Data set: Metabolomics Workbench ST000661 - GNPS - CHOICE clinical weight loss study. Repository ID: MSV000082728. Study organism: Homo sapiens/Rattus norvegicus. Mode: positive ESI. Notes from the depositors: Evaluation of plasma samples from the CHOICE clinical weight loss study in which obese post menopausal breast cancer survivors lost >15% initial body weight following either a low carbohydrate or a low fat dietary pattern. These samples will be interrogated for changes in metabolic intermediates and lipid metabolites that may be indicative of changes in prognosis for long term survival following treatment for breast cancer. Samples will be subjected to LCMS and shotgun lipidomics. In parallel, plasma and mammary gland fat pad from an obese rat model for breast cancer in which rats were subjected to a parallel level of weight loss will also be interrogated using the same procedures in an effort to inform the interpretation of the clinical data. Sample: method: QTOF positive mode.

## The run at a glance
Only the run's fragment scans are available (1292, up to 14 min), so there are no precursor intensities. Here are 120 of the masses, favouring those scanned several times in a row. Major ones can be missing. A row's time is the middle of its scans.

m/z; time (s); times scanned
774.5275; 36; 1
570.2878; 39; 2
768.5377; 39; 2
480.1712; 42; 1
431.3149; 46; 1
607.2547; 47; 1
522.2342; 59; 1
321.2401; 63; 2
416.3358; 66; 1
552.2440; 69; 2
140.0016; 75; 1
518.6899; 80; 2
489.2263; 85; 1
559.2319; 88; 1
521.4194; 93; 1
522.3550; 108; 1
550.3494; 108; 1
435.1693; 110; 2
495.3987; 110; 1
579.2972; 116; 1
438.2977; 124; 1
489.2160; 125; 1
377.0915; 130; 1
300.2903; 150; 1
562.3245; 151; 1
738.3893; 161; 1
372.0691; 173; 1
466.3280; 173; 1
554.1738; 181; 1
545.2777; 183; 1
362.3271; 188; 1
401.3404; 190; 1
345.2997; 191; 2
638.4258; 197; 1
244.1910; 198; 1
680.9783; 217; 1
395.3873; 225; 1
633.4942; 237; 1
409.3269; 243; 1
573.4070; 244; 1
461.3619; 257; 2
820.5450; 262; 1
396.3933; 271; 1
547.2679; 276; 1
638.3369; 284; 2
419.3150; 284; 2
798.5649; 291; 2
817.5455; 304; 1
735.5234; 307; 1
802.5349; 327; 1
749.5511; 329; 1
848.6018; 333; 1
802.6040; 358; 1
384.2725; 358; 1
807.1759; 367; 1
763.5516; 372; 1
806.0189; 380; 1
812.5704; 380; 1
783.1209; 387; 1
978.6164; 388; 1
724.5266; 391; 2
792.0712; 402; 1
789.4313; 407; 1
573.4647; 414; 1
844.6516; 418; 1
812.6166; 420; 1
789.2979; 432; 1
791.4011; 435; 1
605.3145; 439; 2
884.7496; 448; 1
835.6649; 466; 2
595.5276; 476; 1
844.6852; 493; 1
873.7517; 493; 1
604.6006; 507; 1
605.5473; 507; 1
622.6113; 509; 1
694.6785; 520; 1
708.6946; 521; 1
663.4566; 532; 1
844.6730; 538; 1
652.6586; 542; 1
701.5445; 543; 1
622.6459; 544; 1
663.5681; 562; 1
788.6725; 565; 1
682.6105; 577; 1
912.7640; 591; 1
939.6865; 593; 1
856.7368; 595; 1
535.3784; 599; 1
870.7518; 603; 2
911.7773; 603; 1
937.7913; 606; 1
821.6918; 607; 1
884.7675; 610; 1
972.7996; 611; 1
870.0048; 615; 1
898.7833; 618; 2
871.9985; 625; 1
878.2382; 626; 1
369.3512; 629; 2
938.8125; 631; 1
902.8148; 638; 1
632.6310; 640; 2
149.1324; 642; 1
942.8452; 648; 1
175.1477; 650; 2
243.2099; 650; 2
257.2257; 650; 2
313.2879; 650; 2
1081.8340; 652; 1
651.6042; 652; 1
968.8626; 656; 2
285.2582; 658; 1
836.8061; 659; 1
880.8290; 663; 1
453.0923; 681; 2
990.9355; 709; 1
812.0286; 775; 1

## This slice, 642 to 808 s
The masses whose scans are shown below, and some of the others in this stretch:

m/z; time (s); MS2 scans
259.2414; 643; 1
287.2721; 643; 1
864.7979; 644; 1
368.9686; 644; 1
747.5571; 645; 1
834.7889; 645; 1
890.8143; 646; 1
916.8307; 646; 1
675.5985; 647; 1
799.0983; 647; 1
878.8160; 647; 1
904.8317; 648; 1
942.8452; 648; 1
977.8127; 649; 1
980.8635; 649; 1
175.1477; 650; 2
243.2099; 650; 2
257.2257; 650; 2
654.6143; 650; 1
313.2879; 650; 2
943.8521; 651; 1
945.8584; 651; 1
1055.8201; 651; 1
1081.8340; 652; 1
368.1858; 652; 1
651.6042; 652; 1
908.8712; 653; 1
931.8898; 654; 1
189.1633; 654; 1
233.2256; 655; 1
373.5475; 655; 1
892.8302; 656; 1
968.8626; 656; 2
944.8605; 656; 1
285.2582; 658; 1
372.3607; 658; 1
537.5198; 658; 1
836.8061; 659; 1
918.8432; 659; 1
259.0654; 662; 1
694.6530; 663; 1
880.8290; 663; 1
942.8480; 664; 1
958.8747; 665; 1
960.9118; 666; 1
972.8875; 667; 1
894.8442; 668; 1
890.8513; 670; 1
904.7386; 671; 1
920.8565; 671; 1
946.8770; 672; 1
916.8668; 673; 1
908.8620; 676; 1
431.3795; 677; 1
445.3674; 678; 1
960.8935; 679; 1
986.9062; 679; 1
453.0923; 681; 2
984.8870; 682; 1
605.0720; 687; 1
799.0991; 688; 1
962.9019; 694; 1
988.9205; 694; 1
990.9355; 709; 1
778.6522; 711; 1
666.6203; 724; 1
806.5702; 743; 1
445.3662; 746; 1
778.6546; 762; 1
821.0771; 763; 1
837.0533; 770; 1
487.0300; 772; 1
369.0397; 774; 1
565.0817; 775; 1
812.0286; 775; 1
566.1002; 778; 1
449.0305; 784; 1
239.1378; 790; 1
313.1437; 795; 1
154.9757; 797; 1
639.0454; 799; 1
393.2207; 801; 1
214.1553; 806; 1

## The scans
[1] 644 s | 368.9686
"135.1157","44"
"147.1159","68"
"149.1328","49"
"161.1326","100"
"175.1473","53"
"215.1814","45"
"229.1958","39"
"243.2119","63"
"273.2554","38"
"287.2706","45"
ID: Small ions: 161.1326 C12H17+, 149.1328 C11H17+.

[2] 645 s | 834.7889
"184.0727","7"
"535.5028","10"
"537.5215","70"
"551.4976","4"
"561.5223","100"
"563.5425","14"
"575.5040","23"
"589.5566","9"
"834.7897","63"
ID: C53H104NO5+; most likely C53H100O5 as [M+NH4]+. No structure assigned.
Assigned peaks: 834.7897 = C53H104NO5+ (precursor); 589.5566 = C39H73O3+; 563.5425 = C37H71O3+; 561.5223 = C37H69O3+; 537.5215 = C35H69O3+

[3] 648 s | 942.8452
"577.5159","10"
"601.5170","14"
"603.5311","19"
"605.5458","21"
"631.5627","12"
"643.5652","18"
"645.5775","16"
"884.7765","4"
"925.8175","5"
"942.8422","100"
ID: triacylglycerol; TG 57:4; C60H108O6; [M+NH4]+.
Assigned peaks: 942.8422 = C60H112NO6+ (precursor); 925.8175 = C60H109O6+; 884.7765 = C56H102NO6+; 643.5652 = C42H75O4+; 631.5627 = C41H75O4+; 601.5170 = C39H69O4+; 577.5159 = C37H69O4+

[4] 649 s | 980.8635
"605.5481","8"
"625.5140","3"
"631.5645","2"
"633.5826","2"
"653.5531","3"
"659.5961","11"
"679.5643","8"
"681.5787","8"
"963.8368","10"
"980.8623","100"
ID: triacylglycerol; TG 60:6; C63H110O6; [M+NH4]+.
Assigned peaks: 980.8623 = C63H114NO6+ (precursor); 963.8368 = C63H111O6+; 681.5787 = C45H77O4+; 679.5643 = C45H75O4+; 659.5961 = C43H79O4+; 653.5531 = C43H73O4+; 633.5826 = C41H77O4+; 631.5645 = C41H75O4+; 605.5481 = C39H73O4+

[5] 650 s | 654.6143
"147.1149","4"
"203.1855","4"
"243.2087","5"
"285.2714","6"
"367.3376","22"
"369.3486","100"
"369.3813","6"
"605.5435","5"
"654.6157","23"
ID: Level 3: CE 17:1 | C44H76O2 | [M+NH4]+.
Assigned peaks: 654.6157 = C44H80NO2+ (precursor); 367.3376 = C27H43+

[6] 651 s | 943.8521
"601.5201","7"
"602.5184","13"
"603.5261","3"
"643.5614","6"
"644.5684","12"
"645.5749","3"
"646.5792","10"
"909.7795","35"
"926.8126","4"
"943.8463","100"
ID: Ion formula C60H112NO6+; adduct and structure open. The selected precursor is its M+1 isotope peak.

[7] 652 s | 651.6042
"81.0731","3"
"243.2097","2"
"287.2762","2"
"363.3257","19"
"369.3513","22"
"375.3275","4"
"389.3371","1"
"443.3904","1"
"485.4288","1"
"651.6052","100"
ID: Tentatively the lipid CE 18:1 (C45H78O2, [M+H]+).
Assigned peaks: 651.6052 = C45H79O2+ (precursor); 443.3904 = C30H51O2+; 375.3275 = C25H43O2+; 369.3513 = C27H45+; 363.3257 = C24H43O2+; 243.2097 = C18H27+

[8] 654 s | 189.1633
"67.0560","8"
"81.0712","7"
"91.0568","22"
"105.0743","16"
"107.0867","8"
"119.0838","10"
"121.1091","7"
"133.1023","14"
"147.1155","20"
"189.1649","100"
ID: Ion formula C14H21+; adduct and structure open. This scan alone may not settle the call.

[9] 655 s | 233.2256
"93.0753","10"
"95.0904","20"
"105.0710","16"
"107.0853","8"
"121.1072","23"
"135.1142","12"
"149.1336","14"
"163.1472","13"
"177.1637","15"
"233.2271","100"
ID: Best ion formula, uncertain: C17H29+. This scan alone may not settle the call.

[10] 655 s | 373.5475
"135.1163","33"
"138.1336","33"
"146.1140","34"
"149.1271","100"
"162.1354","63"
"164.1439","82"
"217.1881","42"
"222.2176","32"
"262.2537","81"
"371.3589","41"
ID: Small ions: 164.1439 C11H18N+, 135.1163 C10H15+.

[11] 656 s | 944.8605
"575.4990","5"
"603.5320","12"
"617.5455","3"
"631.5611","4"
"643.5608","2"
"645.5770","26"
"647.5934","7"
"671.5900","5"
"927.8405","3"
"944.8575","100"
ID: [M+NH4]+ of TG 57:3, C60H110O6 (rule-based lipid annotation).
Assigned peaks: 944.8575 = C60H114NO6+ (precursor); 927.8405 = C60H111O6+; 603.5320 = C39H71O4+

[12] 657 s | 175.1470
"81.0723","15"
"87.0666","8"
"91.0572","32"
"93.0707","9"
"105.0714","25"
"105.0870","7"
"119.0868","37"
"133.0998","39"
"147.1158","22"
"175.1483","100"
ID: Ion formula C13H19+; adduct and structure open. This scan alone may not settle the call.

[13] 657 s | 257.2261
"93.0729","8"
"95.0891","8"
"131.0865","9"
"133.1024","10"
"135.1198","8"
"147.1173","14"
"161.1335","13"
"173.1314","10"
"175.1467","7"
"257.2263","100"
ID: [M+H-2H2O]+ of C19H32O2; best candidate, uncertain: Androstane-3,17-diol, CC12CCC3C(CCC4CC(O)CCC43C)C1CCC2O.

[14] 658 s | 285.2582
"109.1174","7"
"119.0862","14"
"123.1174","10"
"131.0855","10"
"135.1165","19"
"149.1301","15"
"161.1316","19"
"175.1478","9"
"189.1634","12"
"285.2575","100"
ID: Best ion formula, uncertain: C21H33+.
Assigned peaks: 285.2575 = C21H33+ (precursor); 189.1634 = C14H21+; 175.1478 = C13H19+; 161.1316 = C12H17+; 135.1165 = C10H15+; 131.0855 = C10H11+; 123.1174 = C9H15+; 119.0862 = C9H11+

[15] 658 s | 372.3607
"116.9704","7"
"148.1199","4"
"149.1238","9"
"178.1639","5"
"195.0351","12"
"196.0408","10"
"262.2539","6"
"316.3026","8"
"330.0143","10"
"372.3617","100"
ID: Unassigned.

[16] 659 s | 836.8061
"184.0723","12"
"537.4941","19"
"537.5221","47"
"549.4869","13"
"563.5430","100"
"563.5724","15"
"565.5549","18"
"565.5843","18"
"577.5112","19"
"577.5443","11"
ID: Best ion formula, uncertain: C53H106NO5+.
Assigned peaks: 565.5549 = C37H73O3+; 563.5430 = C37H71O3+; 537.5221 = C35H69O3+

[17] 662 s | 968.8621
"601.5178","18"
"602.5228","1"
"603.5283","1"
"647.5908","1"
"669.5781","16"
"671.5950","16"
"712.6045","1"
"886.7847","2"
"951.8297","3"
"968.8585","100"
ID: [M+NH4]+ of TG 59:5, C62H110O6 (rule-based lipid annotation).
Assigned peaks: 968.8585 = C62H114NO6+ (precursor); 886.7847 = C56H104NO6+; 671.5950 = C44H79O4+; 669.5781 = C44H77O4+; 601.5178 = C39H69O4+

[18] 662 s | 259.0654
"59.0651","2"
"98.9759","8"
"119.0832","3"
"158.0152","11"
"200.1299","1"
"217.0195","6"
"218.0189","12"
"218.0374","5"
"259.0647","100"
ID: Probably not a sample metabolite as such: iron adduct ion, FeC13H17NO+.

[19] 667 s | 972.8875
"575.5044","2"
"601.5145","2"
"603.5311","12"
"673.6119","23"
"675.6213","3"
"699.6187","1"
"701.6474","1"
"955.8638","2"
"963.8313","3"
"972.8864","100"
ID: Lipid: TG 59:3 (C62H114O6, [M+NH4]+).
Assigned peaks: 972.8864 = C62H118NO6+ (precursor); 955.8638 = C62H115O6+; 701.6474 = C46H85O4+; 673.6119 = C44H81O4+; 603.5311 = C39H71O4+; 575.5044 = C37H67O4+

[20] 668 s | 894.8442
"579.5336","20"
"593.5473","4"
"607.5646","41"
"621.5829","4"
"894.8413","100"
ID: Lipid: TG 53:0 (C56H108O6, [M+NH4]+).
Assigned peaks: 894.8413 = C56H112NO6+ (precursor); 621.5829 = C40H77O4+; 607.5646 = C39H75O4+; 593.5473 = C38H73O4+; 579.5336 = C37H71O4+

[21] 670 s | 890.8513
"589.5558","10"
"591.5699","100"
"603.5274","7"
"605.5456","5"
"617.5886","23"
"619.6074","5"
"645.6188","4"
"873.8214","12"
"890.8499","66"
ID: Best ion formula, uncertain: C57H112NO5+.
Assigned peaks: 890.8499 = C57H112NO5+ (precursor); 645.6188 = C43H81O3+; 617.5886 = C41H77O3+; 591.5699 = C39H75O3+; 589.5558 = C39H73O3+

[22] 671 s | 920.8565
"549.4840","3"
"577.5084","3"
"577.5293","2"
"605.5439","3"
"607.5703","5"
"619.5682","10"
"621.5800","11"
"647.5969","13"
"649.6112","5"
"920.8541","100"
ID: Level 4: C58H114NO6+.
Assigned peaks: 920.8541 = C58H114NO6+ (precursor); 649.6112 = C42H81O4+; 647.5969 = C42H79O4+; 621.5800 = C40H77O4+; 619.5682 = C40H75O4+; 607.5703 = C39H75O4+; 577.5084 = C36H67NO4+•

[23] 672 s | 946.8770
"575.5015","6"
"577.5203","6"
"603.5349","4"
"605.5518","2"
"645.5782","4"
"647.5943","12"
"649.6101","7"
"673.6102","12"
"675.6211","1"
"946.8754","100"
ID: Lipid: TG 57:2 (C60H112O6, [M+NH4]+).
Assigned peaks: 946.8754 = C60H116NO6+ (precursor); 675.6211 = C43H81NO4+•; 673.6102 = C44H81O4+; 649.6101 = C42H81O4+; 647.5943 = C42H79O4+; 645.5782 = C42H77O4+; 605.5518 = C39H73O4+; 603.5349 = C39H71O4+; 577.5203 = C37H69O4+; 575.5015 = C37H67O4+

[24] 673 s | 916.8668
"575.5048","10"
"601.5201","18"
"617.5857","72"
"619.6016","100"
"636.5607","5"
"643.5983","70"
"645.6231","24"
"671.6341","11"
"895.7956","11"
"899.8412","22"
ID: Best ion formula, uncertain: C59H114NO5+.
Assigned peaks: 899.8412 = C59H111O5+; 671.6341 = C45H83O3+; 636.5607 = C39H74NO5+; 619.6016 = C41H79O3+; 617.5857 = C41H77O3+; 575.5048 = C37H67O4+

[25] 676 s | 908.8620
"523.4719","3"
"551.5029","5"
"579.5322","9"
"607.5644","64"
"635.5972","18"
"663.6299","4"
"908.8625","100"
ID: Level 3: TG 54:0 | C57H110O6 | [M+NH4]+.
Assigned peaks: 908.8625 = C57H114NO6+ (precursor); 663.6299 = C43H83O4+; 635.5972 = C41H79O4+; 607.5644 = C39H75O4+; 579.5322 = C37H71O4+; 551.5029 = C35H67O4+; 523.4719 = C33H63O4+

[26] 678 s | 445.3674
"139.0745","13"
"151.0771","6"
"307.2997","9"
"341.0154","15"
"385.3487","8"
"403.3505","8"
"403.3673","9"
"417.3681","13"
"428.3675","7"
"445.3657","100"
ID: Best ion formula, uncertain: C29H49O3+.

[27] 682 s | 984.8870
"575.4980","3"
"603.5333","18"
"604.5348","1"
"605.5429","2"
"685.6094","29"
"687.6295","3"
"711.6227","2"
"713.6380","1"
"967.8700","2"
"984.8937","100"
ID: C63H118NO6+; most likely C63H114O6 as [M+NH4]+. No structure assigned. Likely class: Glycerolipids.
Assigned peaks: 984.8937 = C63H118NO6+ (precursor); 967.8700 = C63H115O6+; 687.6295 = C45H83O4+; 685.6094 = C45H81O4+; 603.5333 = C39H71O4+

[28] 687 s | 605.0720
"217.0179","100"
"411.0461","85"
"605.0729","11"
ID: Formula candidates: C19H26O20P+, score 0.37; C21H21N2O19+, score 0.08.

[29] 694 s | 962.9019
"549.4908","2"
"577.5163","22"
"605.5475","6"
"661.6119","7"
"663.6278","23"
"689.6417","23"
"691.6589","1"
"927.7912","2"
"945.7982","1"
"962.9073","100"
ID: Best ion formula, uncertain: C61H120NO6+.
Assigned peaks: 962.9073 = C61H120NO6+ (precursor); 691.6589 = C45H87O4+; 689.6417 = C45H85O4+; 663.6278 = C43H83O4+; 661.6119 = C43H81O4+; 605.5475 = C39H73O4+; 577.5163 = C37H69O4+; 549.4908 = C35H65O4+

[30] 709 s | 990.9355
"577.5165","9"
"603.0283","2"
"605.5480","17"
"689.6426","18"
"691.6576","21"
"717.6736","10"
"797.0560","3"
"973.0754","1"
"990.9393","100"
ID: triacylglycerol; TG 60:1; C63H120O6; [M+NH4]+.
Assigned peaks: 990.9393 = C63H124NO6+ (precursor); 717.6736 = C47H89O4+; 691.6576 = C45H87O4+; 689.6426 = C45H85O4+; 605.5480 = C39H73O4+; 577.5165 = C37H69O4+

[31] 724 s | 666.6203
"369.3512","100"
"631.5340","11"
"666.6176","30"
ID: [M+NH4]+ of CE 18:2, C45H76O2 (rule-based lipid annotation). The chain is known only by its carbons and double bonds.
Assigned peaks: 666.6176 = C45H80NO2+ (precursor); 369.3512 = C27H45+

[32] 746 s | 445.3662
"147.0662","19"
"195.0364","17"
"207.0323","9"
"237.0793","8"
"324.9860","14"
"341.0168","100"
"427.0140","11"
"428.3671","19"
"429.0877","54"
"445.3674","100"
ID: Likely siloxane background ion.

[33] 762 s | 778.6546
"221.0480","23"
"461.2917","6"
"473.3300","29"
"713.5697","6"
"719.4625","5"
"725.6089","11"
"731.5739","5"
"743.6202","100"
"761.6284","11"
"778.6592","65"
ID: Best ion formula, uncertain: C47H88NO7+. The call may need more than this one scan.
Assigned peaks: 778.6592 = C47H88NO7+ (precursor); 761.6284 = C47H85O7+; 743.6202 = C47H83O6+; 725.6089 = C47H81O5+

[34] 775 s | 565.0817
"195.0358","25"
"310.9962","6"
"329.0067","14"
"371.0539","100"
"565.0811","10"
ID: Formula candidates: C16H27N2O16P2+, score 0.21.

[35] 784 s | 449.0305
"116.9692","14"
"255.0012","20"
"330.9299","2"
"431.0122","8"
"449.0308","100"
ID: Likely inorganic or metal-containing ion. This scan alone may not settle the call.

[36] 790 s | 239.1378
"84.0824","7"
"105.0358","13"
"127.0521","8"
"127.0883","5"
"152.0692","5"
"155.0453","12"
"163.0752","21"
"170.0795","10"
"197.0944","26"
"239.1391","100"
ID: Unassigned.

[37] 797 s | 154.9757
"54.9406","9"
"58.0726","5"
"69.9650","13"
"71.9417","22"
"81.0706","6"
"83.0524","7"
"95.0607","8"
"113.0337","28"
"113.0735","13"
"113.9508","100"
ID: Likely inorganic or metal-containing ion.

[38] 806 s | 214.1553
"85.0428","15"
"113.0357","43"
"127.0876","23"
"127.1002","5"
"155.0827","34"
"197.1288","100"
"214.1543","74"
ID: Best ion formula, uncertain: C10H20N3O2+.
Assigned peaks: 214.1543 = C10H20N3O2+ (precursor); 197.1288 = C10H17N2O2+; 155.0827 = C7H11N2O2+; 127.0876 = C6H11N2O+; 113.0357 = C4H5N2O2+

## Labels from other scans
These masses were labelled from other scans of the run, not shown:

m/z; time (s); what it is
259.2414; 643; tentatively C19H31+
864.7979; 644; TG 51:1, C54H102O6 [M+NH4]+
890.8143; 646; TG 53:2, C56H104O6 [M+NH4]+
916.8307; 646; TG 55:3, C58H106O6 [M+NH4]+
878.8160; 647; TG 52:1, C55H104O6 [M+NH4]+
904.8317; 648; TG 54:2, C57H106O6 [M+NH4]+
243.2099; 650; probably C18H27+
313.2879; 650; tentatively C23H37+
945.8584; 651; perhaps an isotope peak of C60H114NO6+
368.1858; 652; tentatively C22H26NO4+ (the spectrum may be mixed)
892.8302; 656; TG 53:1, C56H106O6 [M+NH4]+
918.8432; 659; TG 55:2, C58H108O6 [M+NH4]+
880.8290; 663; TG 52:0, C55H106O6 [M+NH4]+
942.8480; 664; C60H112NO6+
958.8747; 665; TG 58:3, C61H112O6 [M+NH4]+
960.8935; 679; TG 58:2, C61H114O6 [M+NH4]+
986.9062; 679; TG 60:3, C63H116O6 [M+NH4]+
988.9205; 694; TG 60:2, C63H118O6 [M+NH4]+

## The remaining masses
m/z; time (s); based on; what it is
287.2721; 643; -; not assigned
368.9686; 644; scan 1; not assigned
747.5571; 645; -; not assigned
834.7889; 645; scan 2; probably C53H100O5 [M+NH4]+
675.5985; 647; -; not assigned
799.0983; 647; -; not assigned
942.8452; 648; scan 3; TG 57:4, C60H108O6 [M+NH4]+
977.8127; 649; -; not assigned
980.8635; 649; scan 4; TG 60:6, C63H110O6 [M+NH4]+
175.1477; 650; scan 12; probably C13H19+
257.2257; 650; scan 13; tentatively Androstane-3,17-diol, C19H32O2 [M+H-2H2O]+
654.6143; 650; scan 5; CE 17:1, C44H76O2 [M+NH4]+
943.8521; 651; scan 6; perhaps an isotope peak of C60H112NO6+
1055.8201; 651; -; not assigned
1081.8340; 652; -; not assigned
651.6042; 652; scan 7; tentatively CE 18:1, C45H78O2 [M+H]+
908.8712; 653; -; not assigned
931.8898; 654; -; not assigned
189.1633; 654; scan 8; probably C14H21+
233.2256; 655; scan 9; tentatively C17H29+
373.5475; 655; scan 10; not assigned
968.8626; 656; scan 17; TG 59:5, C62H110O6 [M+NH4]+
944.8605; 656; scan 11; TG 57:3, C60H110O6 [M+NH4]+
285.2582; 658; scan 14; tentatively C21H33+
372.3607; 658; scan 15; not assigned
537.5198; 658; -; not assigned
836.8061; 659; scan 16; tentatively C53H106NO5+
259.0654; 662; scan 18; probably an iron adduct ion
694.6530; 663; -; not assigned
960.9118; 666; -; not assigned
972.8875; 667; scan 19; TG 59:3, C62H114O6 [M+NH4]+
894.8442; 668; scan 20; TG 53:0, C56H108O6 [M+NH4]+
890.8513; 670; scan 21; tentatively C57H112NO5+
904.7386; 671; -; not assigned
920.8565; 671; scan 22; C58H114NO6+
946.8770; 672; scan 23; TG 57:2, C60H112O6 [M+NH4]+
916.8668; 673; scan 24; tentatively C59H114NO5+
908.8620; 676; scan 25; TG 54:0, C57H110O6 [M+NH4]+
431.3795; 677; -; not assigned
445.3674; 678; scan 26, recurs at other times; tentatively C29H49O3+ (perhaps background, or a peak's tail)
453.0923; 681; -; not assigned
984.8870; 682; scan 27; probably C63H114O6 [M+NH4]+
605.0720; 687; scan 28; not assigned
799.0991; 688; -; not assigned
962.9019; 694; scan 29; tentatively C61H120NO6+
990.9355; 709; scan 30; TG 60:1, C63H120O6 [M+NH4]+
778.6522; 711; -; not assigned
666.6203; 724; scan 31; CE 18:2, C45H76O2 [M+NH4]+
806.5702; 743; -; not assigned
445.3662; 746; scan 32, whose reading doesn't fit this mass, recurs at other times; not assigned (perhaps background, or a peak's tail)
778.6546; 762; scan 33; tentatively C47H88NO7+
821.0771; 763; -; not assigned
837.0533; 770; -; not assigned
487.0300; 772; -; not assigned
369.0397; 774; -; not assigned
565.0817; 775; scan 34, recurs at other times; not assigned (perhaps background, or a peak's tail)
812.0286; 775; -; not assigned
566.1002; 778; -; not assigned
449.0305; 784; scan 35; probably an inorganic or metal-containing ion
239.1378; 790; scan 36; not assigned
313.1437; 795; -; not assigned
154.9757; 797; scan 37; probably an inorganic or metal-containing ion
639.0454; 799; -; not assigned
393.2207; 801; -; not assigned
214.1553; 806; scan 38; tentatively C10H20N3O2+